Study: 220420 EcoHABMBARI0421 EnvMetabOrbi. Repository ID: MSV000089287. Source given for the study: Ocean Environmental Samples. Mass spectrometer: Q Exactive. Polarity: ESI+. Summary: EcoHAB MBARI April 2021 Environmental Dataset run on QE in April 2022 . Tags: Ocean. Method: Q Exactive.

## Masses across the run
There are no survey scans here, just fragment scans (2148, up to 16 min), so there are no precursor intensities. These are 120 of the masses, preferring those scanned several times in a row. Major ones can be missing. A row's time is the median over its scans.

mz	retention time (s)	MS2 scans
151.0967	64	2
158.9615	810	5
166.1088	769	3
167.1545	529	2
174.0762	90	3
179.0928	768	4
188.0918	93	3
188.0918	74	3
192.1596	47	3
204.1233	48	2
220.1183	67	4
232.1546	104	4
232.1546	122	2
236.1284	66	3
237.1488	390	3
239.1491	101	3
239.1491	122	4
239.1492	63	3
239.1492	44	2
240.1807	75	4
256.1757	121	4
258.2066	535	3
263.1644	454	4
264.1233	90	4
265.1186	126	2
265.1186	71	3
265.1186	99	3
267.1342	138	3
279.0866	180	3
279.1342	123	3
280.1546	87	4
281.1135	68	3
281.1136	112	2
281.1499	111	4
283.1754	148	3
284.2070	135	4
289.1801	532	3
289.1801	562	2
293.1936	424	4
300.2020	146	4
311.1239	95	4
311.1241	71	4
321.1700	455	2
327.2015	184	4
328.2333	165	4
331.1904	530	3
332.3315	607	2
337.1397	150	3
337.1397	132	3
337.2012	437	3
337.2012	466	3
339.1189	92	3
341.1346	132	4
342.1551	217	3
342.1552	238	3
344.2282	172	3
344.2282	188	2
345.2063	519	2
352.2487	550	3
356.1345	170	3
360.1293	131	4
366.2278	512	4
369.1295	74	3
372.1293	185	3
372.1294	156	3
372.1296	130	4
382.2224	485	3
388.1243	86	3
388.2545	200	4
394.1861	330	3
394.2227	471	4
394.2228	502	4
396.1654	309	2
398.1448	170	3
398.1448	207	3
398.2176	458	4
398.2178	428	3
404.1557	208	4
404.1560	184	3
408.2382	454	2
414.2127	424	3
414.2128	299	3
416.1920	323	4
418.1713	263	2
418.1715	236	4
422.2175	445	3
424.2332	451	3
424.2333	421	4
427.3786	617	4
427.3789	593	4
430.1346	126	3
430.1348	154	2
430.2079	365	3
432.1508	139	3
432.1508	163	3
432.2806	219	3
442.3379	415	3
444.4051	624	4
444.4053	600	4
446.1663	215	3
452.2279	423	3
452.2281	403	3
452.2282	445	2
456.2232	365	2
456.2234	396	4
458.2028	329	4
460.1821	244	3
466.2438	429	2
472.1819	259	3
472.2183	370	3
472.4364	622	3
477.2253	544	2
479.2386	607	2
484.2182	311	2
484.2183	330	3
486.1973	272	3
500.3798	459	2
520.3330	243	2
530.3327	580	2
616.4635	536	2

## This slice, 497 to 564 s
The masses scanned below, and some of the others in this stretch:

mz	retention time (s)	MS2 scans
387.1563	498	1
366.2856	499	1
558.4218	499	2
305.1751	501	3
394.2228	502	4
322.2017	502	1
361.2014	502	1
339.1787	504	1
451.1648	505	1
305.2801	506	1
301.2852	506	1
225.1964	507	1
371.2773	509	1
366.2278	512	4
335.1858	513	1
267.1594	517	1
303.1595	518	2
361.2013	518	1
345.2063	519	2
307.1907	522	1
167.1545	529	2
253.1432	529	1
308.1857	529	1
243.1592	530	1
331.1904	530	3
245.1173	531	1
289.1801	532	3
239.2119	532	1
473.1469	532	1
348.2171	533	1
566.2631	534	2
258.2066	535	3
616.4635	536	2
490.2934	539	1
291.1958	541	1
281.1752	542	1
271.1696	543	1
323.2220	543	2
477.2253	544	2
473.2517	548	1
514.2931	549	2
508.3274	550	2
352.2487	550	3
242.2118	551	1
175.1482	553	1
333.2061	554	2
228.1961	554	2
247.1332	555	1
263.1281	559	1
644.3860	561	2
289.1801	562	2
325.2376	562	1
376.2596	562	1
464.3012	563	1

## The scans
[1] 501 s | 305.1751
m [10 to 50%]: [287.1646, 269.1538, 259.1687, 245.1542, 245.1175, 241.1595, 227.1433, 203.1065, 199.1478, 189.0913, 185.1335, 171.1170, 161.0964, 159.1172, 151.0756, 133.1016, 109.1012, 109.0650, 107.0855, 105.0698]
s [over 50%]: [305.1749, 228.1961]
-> Precursor loses H2O to 287.1646, CH2O2 to 259.1687, C2H4O2 to 245.1542, CH2O2 + H2O to 241.1595. Assigned ions: 287.1646 C18H23O3+, 245.1542 C16H21O2+. Ion formula C18H25O4+; adduct and structure open. Estimated probability 1.00.

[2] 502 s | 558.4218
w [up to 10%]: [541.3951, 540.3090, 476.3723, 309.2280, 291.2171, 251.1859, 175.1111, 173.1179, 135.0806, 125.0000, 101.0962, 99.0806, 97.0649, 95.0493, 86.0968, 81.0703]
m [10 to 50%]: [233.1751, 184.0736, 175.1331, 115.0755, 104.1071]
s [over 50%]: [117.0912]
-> Small ions: 117.0912 C6H13O2+, 115.0755 C6H11O2+, 104.1071 C5H14NO+, 86.0968 C5H12N+.

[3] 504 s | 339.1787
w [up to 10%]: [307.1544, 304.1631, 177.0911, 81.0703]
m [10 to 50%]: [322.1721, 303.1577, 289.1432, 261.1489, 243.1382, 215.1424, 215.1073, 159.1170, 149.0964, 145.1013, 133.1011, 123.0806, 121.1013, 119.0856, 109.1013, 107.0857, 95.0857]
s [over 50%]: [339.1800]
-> Precursor loses 2 H2O to 303.1577. Assigned ions: 261.1489 C16H21O3+, 95.0857 C7H11+. Best ion formula, uncertain: C18H27O6+. Estimated probability 0.75.

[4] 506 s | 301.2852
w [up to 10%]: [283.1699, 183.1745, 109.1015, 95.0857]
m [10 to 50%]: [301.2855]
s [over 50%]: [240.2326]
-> [M+H]+ of C17H36N2O2; probably lauramidopropyl dimethylamine oxide, CCCCCCCCCCCC(=O)NCCC[N+](C)(C)[O-] or a near isomer. Estimated probability 0.77.

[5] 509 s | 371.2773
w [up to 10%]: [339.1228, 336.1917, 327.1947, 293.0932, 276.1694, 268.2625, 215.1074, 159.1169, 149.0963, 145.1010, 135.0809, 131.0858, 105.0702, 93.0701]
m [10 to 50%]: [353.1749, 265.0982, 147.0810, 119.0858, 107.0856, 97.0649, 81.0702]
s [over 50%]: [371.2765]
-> Ion formula C19H40NaO5+; adduct and structure open. Another ion of the same compound would help confirm this.

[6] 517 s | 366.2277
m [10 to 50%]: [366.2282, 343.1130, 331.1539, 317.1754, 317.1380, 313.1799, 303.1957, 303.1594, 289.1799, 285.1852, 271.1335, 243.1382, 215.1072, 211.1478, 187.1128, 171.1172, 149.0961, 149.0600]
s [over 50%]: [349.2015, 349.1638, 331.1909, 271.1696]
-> Ion C20H32NO5+, likely [M+NH4]+ of C20H28O5; structure open. Estimated probability 0.99.

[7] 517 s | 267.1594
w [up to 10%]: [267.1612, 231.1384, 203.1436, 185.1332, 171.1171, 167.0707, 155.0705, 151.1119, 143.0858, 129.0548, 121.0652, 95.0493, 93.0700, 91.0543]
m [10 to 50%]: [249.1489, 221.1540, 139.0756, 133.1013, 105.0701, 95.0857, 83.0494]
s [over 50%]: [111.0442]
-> Fragments: 221.1540 C14H21O2+, 133.1013 C10H13+, 111.0442 C6H7O2+, 95.0857 C7H11+. Ion formula C15H23O4+; adduct and structure open. Estimated probability 1.00.

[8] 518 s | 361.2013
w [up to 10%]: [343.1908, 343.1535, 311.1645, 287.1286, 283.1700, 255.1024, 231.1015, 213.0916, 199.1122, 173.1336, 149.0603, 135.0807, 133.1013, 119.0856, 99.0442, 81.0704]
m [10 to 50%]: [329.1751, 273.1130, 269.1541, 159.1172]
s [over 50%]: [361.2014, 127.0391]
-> Fragments: 329.1751 C20H25O4+, 273.1130 C16H17O4+, 269.1541 C18H21O2+, 159.1172 C12H15+, 127.0391 C6H7O3+, 99.0442 C5H7O2+. Ion formula C21H29O5+; adduct and structure open. Estimated probability 0.98.

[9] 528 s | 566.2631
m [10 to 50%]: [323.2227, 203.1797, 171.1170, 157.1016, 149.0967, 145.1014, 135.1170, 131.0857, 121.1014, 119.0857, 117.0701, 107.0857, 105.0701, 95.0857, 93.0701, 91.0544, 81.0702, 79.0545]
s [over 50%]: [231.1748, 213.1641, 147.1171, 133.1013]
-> Tentatively the lipid SQMG 16:4 (C25H40O11S, [M+NH4]+). Estimated probability 0.56.

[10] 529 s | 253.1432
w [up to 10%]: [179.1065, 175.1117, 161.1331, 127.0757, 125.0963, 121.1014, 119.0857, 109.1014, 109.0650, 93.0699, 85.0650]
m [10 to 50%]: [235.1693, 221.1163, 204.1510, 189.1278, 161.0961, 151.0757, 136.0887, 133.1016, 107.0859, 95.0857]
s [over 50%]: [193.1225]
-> Peaks explained: 193.1225 C12H17O2+, 189.1278 C13H17O+, 161.0961 C11H13O+, 151.0757 C9H11O2+, 133.1016 C10H13+, 107.0859 C8H11+. Ion formula C14H21O4+; adduct and structure open. Estimated probability 0.99.

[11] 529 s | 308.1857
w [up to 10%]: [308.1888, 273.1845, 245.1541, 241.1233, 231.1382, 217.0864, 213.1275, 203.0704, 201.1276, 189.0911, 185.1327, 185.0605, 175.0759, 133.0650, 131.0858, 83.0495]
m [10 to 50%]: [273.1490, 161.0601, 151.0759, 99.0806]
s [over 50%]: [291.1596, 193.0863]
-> Assigned ions: 291.1596 C17H23O4+, 273.1490 C17H21O3+, 193.0863 C11H13O3+, 161.0601 C10H9O2+, 151.0759 C9H11O2+, 99.0806 C6H11O+. Ion C17H26NO4+, likely [M+NH4]+ of C17H22O4; structure open. Estimated probability 0.99.

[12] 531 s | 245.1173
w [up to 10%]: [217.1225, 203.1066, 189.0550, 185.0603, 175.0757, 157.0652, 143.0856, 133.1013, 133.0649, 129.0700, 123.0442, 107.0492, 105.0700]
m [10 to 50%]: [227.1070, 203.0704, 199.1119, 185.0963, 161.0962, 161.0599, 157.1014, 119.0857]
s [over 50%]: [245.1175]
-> Fragment formulas: 157.1014 C12H13+, 119.0857 C9H11+. Ion formula C15H17O3+; adduct and structure open. Estimated probability 1.00.

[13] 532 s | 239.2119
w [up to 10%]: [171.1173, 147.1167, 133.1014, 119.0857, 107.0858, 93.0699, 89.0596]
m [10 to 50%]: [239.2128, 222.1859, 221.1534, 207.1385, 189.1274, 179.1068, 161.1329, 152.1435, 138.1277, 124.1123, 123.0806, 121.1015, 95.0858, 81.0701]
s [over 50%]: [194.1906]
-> Ion formula C14H27N2O+; adduct and structure open. Estimated probability 0.99.

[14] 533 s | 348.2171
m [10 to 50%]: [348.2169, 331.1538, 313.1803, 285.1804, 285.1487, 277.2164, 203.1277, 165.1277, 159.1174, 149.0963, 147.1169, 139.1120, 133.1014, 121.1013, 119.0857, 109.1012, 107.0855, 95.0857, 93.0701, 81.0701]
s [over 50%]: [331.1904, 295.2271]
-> Ion C20H30NO4+, likely [M+NH4]+ of C20H26O4; structure open. Estimated probability 0.97.

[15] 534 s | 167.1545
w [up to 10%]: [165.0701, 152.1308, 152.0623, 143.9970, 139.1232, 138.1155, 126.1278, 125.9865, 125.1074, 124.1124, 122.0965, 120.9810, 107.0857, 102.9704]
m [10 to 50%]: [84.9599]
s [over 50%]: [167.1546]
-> Best ion formula, uncertain: C10H19N2+. This spectrum alone may not be enough to confirm it.

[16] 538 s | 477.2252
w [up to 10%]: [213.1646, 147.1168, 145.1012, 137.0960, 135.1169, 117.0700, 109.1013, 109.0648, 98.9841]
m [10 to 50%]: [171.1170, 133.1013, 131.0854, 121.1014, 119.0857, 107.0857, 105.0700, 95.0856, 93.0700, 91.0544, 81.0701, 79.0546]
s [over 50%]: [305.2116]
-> Likely the lipid LPG 16:4 (C22H37O9P, [M+H]+). Estimated probability 0.83.

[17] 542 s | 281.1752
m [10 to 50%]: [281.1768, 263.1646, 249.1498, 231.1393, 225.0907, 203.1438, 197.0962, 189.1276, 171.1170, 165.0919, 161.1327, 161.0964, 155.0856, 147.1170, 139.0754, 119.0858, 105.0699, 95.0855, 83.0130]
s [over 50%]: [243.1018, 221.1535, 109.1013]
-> Precursor loses H2O to 263.1646, CH4O to 249.1498, C2H4O2 to 221.1535. Peaks explained: 263.1646 C16H23O3+, 221.1535 C14H21O2+, 109.1013 C8H13+, 83.0130 C4H3O2+. Ion C16H25O4+, likely [M+H]+ of C16H24O4; structure open. Estimated probability 0.90.

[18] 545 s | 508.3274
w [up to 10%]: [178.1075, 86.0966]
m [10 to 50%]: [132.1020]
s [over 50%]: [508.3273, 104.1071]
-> [M+H]+ of C28H45NO7; probably CCC=CCC=CCC=CCC=CCC=CCC(=O)OCC(O)COC(OCC[N+](C)(C)C)C(=O)[O-] or a near isomer. Estimated probability 0.71.

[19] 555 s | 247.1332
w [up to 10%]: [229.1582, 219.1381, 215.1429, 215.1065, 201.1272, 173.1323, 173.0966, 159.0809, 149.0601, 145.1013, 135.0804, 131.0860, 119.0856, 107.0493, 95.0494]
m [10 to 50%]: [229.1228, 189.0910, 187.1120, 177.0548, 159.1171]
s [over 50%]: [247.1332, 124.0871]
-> Precursor loses H2O to 229.1228, CO to 219.1381, C2H4O2 to 187.1120. Ion formula C15H19O3+; adduct and structure open. Estimated probability 1.00.

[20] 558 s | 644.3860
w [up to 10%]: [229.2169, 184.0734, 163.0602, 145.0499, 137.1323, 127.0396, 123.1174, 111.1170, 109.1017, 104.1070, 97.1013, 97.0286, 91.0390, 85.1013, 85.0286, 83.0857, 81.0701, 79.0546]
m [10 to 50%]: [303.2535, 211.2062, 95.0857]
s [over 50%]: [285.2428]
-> Peaks explained: 303.2535 C17H35O4+, 285.2428 C17H33O3+, 211.2062 C14H27O+, 109.1017 C8H13+, 95.0857 C7H11+, 85.0286 C4H5O2+. Best ion formula, uncertain: C29H58NO14+.

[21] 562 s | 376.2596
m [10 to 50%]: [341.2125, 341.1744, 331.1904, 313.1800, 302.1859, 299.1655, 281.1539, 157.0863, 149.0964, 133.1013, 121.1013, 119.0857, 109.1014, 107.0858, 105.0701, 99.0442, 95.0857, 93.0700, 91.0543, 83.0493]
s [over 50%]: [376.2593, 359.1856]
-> Small ions: 157.0863 C8H13O3+, 133.1013 C10H13+, 107.0858 C8H11+, 95.0857 C7H11+, 91.0543 C7H7+.

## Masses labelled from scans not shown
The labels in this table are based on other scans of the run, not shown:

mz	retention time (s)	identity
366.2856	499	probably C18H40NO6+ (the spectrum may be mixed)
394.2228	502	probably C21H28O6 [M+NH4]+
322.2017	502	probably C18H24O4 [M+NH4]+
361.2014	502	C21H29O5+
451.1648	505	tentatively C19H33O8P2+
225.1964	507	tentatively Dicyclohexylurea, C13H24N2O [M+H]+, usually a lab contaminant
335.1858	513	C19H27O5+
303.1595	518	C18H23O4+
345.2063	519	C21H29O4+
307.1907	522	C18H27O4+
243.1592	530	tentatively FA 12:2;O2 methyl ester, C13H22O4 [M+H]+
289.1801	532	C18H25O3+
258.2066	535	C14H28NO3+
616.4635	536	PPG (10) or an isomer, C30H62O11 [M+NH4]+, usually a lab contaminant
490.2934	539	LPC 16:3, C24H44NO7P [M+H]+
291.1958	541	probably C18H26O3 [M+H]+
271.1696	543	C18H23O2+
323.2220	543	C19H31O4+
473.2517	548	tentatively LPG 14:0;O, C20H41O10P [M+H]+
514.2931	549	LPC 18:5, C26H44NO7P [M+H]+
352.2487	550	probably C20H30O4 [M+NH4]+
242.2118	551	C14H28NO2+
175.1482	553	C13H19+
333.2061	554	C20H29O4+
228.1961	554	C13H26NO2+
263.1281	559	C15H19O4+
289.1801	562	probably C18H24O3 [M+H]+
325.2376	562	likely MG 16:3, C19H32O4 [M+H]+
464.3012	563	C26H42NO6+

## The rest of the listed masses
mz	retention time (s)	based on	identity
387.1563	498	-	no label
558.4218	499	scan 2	no label
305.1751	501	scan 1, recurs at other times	C18H25O4+ (perhaps background, or a peak's tail)
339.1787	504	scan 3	tentatively C18H27O6+
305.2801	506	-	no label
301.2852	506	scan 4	likely lauramidopropyl dimethylamine oxide or an isomer, C17H36N2O2 [M+H]+, usually a lab contaminant
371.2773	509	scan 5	probably C19H40NaO5+
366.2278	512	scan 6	probably C20H28O5 [M+NH4]+
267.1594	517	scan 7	C15H23O4+
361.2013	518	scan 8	C21H29O5+
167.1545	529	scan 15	tentatively C10H19N2+
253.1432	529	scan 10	C14H21O4+
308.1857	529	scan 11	probably C17H22O4 [M+NH4]+
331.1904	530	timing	probably [M+H]+ of the molecule that gives 348.2171 (C20H26O4)
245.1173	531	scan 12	C15H17O3+
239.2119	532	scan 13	C14H27N2O+
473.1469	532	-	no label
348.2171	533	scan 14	probably C20H26O4 [M+NH4]+
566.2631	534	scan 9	tentatively SQMG 16:4, C25H40O11S [M+NH4]+
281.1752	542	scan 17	probably C16H24O4 [M+H]+
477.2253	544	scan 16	likely LPG 16:4, C22H37O9P [M+H]+
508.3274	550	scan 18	likely CCC=CCC=CCC=CCC=CCC=CCC(=O)OCC(O)COC(OCC[N+](C)(C)C)C(=O)[O-] or an isomer, C28H45NO7 [M+H]+
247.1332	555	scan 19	C15H19O3+
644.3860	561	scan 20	tentatively C29H58NO14+
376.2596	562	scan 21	no label

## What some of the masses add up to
- At 533 s, 2 masses probably come from one molecule, C20H26O4: 348.2171 [M+NH4]+ and 331.1904 [M+H]+.